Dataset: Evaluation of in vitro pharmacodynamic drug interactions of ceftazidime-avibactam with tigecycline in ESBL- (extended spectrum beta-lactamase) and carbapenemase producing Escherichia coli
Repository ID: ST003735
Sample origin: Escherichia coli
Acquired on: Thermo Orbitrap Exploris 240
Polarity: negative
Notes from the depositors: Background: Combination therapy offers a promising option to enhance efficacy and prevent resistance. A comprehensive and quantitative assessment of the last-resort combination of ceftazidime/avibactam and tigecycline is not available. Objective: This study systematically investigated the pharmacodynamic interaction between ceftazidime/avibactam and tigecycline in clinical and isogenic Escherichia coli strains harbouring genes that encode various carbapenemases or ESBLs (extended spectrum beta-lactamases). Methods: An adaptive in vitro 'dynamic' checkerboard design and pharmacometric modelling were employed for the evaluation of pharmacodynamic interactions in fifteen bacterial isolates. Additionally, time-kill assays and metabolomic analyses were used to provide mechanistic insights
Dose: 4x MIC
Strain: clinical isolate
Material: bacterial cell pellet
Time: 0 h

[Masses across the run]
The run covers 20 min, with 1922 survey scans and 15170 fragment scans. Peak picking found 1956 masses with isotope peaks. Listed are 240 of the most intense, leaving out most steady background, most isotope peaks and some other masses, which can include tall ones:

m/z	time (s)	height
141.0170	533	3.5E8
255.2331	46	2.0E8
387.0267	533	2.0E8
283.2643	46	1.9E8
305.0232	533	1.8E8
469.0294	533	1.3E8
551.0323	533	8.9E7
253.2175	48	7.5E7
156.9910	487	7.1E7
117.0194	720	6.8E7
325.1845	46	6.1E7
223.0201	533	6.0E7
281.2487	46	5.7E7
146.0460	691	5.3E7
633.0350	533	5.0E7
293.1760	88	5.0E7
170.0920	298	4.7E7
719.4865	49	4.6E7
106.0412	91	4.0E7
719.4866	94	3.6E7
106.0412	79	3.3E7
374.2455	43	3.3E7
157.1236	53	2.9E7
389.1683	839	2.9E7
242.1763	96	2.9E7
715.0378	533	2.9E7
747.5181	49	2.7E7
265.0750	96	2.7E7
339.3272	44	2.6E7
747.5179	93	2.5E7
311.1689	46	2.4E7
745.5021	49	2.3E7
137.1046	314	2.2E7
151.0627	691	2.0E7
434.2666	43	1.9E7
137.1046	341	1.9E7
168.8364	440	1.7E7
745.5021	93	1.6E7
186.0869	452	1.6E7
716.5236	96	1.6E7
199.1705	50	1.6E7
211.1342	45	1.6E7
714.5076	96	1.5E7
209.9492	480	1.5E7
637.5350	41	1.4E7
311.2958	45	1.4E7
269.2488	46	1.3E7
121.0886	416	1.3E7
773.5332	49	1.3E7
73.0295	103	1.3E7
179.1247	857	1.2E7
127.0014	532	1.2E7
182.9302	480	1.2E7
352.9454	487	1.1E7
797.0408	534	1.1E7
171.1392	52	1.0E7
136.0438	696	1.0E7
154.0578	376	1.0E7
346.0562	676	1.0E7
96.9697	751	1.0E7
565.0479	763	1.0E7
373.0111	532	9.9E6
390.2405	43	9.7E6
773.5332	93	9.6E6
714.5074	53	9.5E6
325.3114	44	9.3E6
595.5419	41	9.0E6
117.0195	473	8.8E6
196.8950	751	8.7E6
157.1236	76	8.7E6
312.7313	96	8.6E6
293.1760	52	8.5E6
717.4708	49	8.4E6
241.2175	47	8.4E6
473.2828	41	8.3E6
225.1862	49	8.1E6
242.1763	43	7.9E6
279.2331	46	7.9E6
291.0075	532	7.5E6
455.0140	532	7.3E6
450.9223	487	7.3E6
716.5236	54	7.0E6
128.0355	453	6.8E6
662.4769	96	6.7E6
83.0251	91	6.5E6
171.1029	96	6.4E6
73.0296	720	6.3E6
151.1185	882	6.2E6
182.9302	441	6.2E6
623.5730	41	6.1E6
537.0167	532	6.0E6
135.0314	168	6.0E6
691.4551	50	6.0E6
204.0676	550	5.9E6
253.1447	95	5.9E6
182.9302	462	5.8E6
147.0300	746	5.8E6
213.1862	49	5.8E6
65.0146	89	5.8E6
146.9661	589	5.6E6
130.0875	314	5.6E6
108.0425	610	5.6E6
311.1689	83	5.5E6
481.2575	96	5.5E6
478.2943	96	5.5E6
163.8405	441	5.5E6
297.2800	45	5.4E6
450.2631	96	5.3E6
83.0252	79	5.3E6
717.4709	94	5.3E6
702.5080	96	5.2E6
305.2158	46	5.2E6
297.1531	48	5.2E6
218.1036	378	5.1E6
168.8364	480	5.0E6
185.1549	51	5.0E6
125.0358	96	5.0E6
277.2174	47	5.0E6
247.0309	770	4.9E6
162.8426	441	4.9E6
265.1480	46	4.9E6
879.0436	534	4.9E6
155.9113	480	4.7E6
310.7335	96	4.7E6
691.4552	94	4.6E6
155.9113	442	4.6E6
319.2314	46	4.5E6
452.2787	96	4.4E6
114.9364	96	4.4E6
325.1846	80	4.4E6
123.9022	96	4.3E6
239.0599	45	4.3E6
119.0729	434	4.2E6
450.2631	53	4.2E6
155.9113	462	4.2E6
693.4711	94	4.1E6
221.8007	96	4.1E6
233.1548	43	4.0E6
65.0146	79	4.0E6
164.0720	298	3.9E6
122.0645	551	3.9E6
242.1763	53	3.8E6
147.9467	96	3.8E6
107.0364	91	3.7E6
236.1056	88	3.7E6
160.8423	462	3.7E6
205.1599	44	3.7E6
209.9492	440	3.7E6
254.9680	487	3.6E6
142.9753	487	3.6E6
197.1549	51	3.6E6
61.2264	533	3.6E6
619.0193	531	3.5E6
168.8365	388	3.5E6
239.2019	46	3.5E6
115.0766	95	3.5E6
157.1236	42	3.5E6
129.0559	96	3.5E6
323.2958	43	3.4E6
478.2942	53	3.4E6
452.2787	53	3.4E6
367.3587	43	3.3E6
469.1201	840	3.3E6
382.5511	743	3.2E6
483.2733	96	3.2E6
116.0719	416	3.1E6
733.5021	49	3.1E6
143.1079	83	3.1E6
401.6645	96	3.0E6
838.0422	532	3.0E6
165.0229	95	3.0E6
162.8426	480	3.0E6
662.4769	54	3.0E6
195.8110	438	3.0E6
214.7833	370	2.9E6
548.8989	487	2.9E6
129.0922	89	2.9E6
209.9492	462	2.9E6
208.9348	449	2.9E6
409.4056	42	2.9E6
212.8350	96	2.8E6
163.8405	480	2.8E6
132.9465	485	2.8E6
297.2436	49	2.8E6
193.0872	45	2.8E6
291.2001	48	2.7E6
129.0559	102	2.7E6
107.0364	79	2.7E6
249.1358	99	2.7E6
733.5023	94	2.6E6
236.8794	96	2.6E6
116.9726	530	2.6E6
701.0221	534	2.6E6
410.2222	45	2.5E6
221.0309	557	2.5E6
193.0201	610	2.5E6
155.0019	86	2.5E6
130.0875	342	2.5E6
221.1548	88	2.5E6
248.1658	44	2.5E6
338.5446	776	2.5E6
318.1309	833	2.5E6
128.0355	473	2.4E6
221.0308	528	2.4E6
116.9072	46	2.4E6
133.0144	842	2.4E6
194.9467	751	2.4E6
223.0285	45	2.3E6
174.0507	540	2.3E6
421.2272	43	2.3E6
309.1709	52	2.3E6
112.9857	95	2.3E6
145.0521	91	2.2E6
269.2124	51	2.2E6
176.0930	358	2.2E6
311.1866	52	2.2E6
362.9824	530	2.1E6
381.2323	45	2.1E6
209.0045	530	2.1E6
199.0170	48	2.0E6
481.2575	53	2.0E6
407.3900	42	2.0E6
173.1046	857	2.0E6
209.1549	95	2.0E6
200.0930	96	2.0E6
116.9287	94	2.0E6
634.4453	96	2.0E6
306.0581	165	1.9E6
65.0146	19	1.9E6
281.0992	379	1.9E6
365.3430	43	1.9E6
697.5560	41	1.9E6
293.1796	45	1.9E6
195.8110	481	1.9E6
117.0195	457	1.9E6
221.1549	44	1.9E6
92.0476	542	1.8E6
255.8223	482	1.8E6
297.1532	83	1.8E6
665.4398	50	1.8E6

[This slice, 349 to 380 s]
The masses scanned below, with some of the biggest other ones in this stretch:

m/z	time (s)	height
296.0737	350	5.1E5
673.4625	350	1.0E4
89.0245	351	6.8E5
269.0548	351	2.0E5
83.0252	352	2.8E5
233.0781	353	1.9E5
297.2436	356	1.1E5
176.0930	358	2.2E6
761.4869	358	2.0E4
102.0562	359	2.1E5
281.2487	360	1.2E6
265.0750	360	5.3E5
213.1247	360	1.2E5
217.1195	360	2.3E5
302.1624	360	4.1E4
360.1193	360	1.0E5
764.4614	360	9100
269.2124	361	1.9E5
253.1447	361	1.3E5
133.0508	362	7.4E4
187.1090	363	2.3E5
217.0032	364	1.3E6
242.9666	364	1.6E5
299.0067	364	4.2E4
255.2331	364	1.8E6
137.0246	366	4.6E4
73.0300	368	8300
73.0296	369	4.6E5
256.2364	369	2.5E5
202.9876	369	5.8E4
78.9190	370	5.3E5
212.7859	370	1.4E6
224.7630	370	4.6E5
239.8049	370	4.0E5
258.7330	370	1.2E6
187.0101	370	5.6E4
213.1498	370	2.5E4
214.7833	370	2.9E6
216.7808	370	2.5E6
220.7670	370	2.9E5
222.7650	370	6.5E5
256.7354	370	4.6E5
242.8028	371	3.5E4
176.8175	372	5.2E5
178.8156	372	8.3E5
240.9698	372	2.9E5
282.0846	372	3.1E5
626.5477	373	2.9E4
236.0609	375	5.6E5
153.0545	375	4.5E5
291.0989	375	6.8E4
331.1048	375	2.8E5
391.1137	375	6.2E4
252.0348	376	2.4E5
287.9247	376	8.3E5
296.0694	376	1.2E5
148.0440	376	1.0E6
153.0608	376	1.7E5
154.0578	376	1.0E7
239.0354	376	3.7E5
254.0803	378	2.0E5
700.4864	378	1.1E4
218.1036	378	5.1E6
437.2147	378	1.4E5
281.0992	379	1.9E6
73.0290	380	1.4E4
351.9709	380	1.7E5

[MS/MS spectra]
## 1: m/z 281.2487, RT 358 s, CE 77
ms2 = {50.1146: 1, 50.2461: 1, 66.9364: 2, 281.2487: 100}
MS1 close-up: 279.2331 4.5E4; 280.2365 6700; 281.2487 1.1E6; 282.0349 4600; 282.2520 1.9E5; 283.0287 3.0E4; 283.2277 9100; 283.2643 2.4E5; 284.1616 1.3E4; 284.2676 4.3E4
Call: The ion is C18H33O2-. This scan alone may not settle the call.

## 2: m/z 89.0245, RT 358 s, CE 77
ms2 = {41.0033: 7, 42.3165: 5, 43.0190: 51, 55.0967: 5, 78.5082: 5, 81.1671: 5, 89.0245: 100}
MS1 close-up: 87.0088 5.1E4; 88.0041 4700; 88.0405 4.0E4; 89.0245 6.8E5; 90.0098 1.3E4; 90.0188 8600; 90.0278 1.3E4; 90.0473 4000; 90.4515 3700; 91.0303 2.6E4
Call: The ion is C3H5O3-.
Assigned peaks: 41.0033 C2HO- loss of CH4O2; 43.0190 C2H3O- loss of CH2O2; 89.0245 C3H5O3- precursor

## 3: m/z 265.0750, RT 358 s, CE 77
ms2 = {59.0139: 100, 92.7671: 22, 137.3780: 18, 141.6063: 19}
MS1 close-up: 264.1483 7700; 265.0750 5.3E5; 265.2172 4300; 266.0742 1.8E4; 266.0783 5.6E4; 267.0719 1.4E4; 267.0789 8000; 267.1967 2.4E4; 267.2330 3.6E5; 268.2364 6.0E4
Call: The ion is C10H17O6S-. This scan alone may not settle the call.
Assigned peaks: 59.0139 C2H3O2-

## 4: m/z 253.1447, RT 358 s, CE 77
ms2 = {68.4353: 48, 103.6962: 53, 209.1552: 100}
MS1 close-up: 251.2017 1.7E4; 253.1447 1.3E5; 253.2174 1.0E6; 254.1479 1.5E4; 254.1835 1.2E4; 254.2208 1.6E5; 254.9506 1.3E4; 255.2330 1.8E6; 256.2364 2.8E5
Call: The ion is C14H21O4-. This scan alone may not settle the call. The spectrum may be mixed.

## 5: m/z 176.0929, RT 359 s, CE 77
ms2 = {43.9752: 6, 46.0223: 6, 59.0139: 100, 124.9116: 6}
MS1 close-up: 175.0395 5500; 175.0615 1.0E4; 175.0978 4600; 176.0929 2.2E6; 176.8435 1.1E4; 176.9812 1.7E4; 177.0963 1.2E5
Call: The ion is C7H14NO4-. This scan alone may not settle the call.
Assigned peaks: 59.0139 C2H3O2-

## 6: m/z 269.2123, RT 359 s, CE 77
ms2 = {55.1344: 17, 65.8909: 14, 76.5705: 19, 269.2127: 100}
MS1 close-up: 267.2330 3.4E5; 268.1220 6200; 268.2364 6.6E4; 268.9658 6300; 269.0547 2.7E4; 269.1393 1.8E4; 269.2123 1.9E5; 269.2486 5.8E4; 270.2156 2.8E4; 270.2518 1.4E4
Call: Best ion formula, uncertain: C16H29O3-. This scan alone may not settle the call.

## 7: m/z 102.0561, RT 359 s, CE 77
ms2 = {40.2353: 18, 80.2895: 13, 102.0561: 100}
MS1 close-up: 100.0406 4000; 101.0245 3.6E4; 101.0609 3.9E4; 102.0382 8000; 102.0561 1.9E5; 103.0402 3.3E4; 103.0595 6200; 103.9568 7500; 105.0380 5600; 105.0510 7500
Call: The ion is C4H8NO2-. This scan alone may not settle the call.

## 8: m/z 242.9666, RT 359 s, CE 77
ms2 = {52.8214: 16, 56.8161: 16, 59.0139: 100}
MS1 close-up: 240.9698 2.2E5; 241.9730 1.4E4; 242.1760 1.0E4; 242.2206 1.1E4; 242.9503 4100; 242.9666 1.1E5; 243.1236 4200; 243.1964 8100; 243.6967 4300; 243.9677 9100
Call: C9H8BrO3-; most likely C9H9BrO3 as [M-H]-. No structure assigned. This scan alone may not settle the call.
Structure candidates for C9H9BrO3 [M-H]-, most likely first: 15% (3-bromo-4-hydroxyphenyl)methyl acetate, CC(=O)OCc1ccc(O)c(Br)c1; 3% (3-bromo-2-hydroxyphenyl)methyl acetate, CC(=O)OCc1cccc(Br)c1O; 82% not listed
Assigned peaks: 59.0139 C2H3O2-

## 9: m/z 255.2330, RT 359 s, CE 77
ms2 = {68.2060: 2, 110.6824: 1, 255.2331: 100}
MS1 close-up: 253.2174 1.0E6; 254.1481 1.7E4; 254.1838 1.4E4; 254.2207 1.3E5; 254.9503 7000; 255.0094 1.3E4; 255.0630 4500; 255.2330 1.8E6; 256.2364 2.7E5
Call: The ion is C16H31O2-. This scan alone may not settle the call.

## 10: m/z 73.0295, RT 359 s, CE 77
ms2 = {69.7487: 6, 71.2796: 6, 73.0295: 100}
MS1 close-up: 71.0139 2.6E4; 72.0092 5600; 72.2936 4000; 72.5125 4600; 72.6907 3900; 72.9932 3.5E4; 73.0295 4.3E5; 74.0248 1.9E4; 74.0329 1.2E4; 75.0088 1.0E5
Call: The ion is C3H5O2-. This scan alone may not settle the call.

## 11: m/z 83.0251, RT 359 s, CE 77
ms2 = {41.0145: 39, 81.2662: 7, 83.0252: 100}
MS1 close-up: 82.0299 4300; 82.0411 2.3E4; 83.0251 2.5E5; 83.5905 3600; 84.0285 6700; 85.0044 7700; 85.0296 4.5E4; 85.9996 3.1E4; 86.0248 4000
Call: The ion is C3H3N2O-. This scan alone may not settle the call.
Structure candidates for C3H4N2O [M-H]-, most likely first: 26% 1,3-Dihydroimidazol-2-one, O=c1[nH]cc[nH]1; 3% 4H-1,3-oxazol-5-imine, N=C1CN=CO1; 3% Cyanoacetamide, N#CCC(N)=O; 68% not listed

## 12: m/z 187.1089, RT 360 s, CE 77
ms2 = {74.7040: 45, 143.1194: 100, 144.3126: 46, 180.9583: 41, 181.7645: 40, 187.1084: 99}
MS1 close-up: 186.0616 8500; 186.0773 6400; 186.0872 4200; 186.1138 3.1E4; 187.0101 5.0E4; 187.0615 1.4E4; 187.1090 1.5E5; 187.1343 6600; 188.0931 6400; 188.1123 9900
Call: The ion is C8H15N2O3-. This scan alone may not settle the call.

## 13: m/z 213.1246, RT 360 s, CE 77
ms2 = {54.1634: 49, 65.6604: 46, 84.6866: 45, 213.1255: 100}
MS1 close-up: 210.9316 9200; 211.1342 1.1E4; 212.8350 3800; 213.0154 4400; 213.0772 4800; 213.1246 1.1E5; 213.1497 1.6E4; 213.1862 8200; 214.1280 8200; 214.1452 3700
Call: The ion is C10H17N2O3-. This scan alone may not settle the call. Much of the strong signal is not assigned to this ion.

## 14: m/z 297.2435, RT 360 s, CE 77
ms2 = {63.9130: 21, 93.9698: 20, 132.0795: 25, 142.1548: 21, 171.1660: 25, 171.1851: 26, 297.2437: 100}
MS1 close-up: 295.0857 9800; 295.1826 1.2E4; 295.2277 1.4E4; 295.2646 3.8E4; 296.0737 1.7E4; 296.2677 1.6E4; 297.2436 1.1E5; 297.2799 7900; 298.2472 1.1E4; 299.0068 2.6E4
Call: The ion is C18H33O3-. This scan alone may not settle the call.

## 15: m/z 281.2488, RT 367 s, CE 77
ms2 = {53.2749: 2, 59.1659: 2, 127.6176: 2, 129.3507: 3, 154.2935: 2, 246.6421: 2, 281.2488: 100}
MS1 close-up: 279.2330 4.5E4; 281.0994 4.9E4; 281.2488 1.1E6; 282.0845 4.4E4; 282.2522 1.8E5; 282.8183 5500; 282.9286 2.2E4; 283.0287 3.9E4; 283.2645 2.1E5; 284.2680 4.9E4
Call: The ion is C18H33O2-. This scan alone may not settle the call.

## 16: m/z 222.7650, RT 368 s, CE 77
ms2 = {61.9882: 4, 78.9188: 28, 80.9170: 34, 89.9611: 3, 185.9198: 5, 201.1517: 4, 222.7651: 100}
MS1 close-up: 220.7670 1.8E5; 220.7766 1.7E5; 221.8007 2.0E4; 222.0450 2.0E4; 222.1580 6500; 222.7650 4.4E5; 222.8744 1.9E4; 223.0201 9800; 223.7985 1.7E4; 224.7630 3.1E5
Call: Likely inorganic or metal-containing ion. This scan alone may not settle the call.

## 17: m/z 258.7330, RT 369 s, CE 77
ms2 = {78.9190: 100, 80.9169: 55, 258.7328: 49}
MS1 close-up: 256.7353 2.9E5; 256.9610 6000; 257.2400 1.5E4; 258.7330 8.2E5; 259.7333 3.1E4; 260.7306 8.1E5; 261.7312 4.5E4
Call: Likely inorganic or metal-containing ion. This scan alone may not settle the call.

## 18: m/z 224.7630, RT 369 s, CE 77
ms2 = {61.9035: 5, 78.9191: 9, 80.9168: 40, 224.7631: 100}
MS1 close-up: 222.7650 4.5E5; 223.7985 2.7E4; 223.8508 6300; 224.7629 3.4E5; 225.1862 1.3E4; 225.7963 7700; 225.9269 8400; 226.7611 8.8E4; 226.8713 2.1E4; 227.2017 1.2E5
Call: Likely inorganic or metal-containing ion. This scan alone may not settle the call.

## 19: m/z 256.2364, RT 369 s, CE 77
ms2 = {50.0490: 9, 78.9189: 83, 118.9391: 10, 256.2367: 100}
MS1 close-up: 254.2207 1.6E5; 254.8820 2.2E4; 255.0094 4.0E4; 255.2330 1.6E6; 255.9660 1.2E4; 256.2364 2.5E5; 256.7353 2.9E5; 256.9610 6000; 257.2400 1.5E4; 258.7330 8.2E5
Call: Best ion formula, uncertain: C16H31O2-. What was isolated is the M+1 isotope of that ion. The spectrum may be mixed.

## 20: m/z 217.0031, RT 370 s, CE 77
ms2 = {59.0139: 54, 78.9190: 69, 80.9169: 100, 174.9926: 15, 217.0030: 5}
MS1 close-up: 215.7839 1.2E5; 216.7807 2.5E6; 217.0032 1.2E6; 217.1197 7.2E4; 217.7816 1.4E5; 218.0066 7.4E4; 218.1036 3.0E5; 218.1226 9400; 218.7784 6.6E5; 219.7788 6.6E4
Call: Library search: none. Formula: undetermined. The spectrum may be mixed.

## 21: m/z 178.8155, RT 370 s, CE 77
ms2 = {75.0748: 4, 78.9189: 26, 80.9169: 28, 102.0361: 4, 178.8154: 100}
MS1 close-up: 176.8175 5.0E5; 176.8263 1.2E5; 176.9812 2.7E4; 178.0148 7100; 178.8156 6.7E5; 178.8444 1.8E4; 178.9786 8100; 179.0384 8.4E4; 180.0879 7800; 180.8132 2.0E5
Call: Likely inorganic or metal-containing ion.

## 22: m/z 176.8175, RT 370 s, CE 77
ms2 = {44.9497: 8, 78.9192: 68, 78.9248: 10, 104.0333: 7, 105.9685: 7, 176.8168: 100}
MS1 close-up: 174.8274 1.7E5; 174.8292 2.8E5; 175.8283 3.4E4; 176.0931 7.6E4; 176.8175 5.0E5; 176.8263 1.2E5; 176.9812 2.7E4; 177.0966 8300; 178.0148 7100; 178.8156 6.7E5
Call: Likely inorganic or metal-containing ion.

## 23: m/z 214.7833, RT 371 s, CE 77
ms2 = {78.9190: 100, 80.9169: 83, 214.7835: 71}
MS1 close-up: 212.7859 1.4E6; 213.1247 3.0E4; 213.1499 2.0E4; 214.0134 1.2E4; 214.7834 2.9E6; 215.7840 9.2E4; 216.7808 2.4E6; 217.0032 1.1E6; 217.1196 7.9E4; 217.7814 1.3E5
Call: Likely inorganic or metal-containing ion.

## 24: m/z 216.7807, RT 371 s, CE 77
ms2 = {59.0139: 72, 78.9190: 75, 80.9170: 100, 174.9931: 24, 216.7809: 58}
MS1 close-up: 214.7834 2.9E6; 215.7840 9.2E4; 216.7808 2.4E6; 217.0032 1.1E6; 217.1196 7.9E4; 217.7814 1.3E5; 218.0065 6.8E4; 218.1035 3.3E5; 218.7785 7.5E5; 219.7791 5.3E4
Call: Likely inorganic or metal-containing ion.

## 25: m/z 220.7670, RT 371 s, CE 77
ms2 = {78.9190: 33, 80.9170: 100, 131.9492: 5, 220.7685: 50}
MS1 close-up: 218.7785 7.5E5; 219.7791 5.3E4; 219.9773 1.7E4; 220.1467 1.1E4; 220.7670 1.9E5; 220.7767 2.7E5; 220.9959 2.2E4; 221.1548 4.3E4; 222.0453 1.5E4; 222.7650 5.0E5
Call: Likely inorganic or metal-containing ion. This scan alone may not settle the call. The spectrum may be mixed.

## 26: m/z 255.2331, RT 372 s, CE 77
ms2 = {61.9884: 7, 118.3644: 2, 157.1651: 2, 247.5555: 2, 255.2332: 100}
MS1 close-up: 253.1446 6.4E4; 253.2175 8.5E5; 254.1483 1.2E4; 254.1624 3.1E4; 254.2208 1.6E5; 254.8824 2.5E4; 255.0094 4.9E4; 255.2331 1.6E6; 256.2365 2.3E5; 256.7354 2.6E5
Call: The ion is C16H31O2-. This scan alone may not settle the call.

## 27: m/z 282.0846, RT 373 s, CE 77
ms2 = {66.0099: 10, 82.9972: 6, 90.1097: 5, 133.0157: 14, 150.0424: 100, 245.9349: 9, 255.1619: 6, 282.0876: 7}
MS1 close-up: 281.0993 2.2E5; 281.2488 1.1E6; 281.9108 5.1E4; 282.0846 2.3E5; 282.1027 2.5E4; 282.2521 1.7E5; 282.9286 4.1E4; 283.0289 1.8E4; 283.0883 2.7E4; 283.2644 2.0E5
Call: Likely Guanosine, Nc1nc2c(ncn2C2OC(CO)C(O)C2O)c(=O)[nH]1 (C10H13N5O5, [M-H]-). The spectrum may be mixed.
Structure candidates for C10H13N5O5 [M-H]-, most likely first: 81% Guanosine, Nc1nc2c(ncn2C2OC(CO)C(O)C2O)c(=O)[nH]1; 19% not listed
Assigned peaks: 150.0424 C5H4N5O- from *n1cnc2c(=O)[nH]c(N)nc21; 282.0876 C10H12N5O5- precursor

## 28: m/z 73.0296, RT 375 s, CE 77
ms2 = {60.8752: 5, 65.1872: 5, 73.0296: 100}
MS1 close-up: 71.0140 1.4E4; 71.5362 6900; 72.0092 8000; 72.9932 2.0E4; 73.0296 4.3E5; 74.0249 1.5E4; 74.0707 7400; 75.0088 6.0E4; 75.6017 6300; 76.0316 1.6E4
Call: Best ion formula, uncertain: C3H5O2-. This scan alone may not settle the call.

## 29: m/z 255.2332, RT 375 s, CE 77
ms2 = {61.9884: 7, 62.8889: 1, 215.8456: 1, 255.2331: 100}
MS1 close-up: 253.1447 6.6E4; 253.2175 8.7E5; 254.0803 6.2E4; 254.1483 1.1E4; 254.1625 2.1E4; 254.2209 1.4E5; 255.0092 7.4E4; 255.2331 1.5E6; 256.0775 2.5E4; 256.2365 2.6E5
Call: Best ion formula, uncertain: C16H31O2-.

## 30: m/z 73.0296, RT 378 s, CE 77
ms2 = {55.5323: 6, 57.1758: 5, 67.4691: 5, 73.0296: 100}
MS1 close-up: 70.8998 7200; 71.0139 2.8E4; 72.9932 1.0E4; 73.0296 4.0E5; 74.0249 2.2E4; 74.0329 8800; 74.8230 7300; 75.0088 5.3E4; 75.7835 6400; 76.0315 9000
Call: The ion is C3H5O2-. This scan alone may not settle the call.

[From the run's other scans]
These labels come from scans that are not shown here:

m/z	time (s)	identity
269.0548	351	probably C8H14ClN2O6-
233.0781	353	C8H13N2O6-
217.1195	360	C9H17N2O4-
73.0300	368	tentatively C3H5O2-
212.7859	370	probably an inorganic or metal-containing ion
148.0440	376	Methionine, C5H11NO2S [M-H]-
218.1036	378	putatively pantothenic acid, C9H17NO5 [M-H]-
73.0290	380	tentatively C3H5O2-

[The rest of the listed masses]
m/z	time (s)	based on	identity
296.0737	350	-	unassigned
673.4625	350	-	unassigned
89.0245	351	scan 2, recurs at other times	C3H5O3- (perhaps background, or a peak's tail)
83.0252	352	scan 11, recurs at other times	probably C3H3N2O- (perhaps background, or a peak's tail)
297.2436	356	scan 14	probably C18H33O3-
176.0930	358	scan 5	probably C7H14NO4-
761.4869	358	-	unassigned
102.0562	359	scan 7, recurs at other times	probably C4H8NO2- (perhaps background, or a peak's tail)
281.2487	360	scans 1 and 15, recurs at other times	probably C18H33O2- (perhaps background, or a peak's tail)
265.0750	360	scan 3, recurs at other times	probably C10H17O6S- (perhaps background, or a peak's tail)
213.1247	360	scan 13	probably C10H17N2O3- (the spectrum may be mixed)
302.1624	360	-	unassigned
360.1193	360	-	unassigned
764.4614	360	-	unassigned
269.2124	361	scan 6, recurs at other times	tentatively C16H29O3- (perhaps background, or a peak's tail)
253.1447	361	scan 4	probably C14H21O4- (the spectrum may be mixed)
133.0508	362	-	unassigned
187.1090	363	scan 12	probably C8H15N2O3-
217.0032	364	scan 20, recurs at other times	unassigned (perhaps background, or a peak's tail)
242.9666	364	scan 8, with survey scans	probably an isotope peak of 240.9698, and not the ion that its scan alone suggests
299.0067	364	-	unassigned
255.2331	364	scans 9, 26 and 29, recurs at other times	probably C16H31O2- (perhaps background, or a peak's tail)
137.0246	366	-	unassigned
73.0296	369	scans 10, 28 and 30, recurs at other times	probably C3H5O2- (perhaps background, or a peak's tail)
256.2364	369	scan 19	perhaps an isotope peak of C16H31O2-
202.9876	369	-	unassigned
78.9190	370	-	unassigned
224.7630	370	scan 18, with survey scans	probably an isotope peak of 222.7650
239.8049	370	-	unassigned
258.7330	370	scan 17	probably an inorganic or metal-containing ion
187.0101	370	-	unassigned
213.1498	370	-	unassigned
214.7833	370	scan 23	probably an inorganic or metal-containing ion
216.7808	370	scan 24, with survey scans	probably an isotope peak of 214.7833
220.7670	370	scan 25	probably an inorganic or metal-containing ion
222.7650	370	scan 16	probably an inorganic or metal-containing ion
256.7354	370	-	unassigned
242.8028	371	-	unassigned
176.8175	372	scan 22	probably an inorganic or metal-containing ion
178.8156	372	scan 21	probably an inorganic or metal-containing ion
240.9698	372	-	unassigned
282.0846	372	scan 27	likely Guanosine, C10H13N5O5 [M-H]- (the spectrum may be mixed)
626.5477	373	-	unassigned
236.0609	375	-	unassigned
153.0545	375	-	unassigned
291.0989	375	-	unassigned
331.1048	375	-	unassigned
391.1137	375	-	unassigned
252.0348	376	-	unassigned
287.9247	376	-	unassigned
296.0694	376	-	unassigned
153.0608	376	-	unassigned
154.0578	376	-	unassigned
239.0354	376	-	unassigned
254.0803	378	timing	probably [M+Cl]- of the molecule that gives 218.1036 (putatively pantothenic acid)
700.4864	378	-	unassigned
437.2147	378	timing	probably [2M-H]- of the molecule that gives 218.1036 (putatively pantothenic acid)
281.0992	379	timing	probably [M+NO3]- of the molecule that gives 218.1036 (putatively pantothenic acid)
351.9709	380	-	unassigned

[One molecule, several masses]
- At 378 s, 4 masses probably come from one molecule, putatively pantothenic acid (C9H17NO5): 218.1036 [M-H]-, 254.0803 [M+Cl]-, 281.0992 [M+NO3]- and 437.2147 [2M-H]-.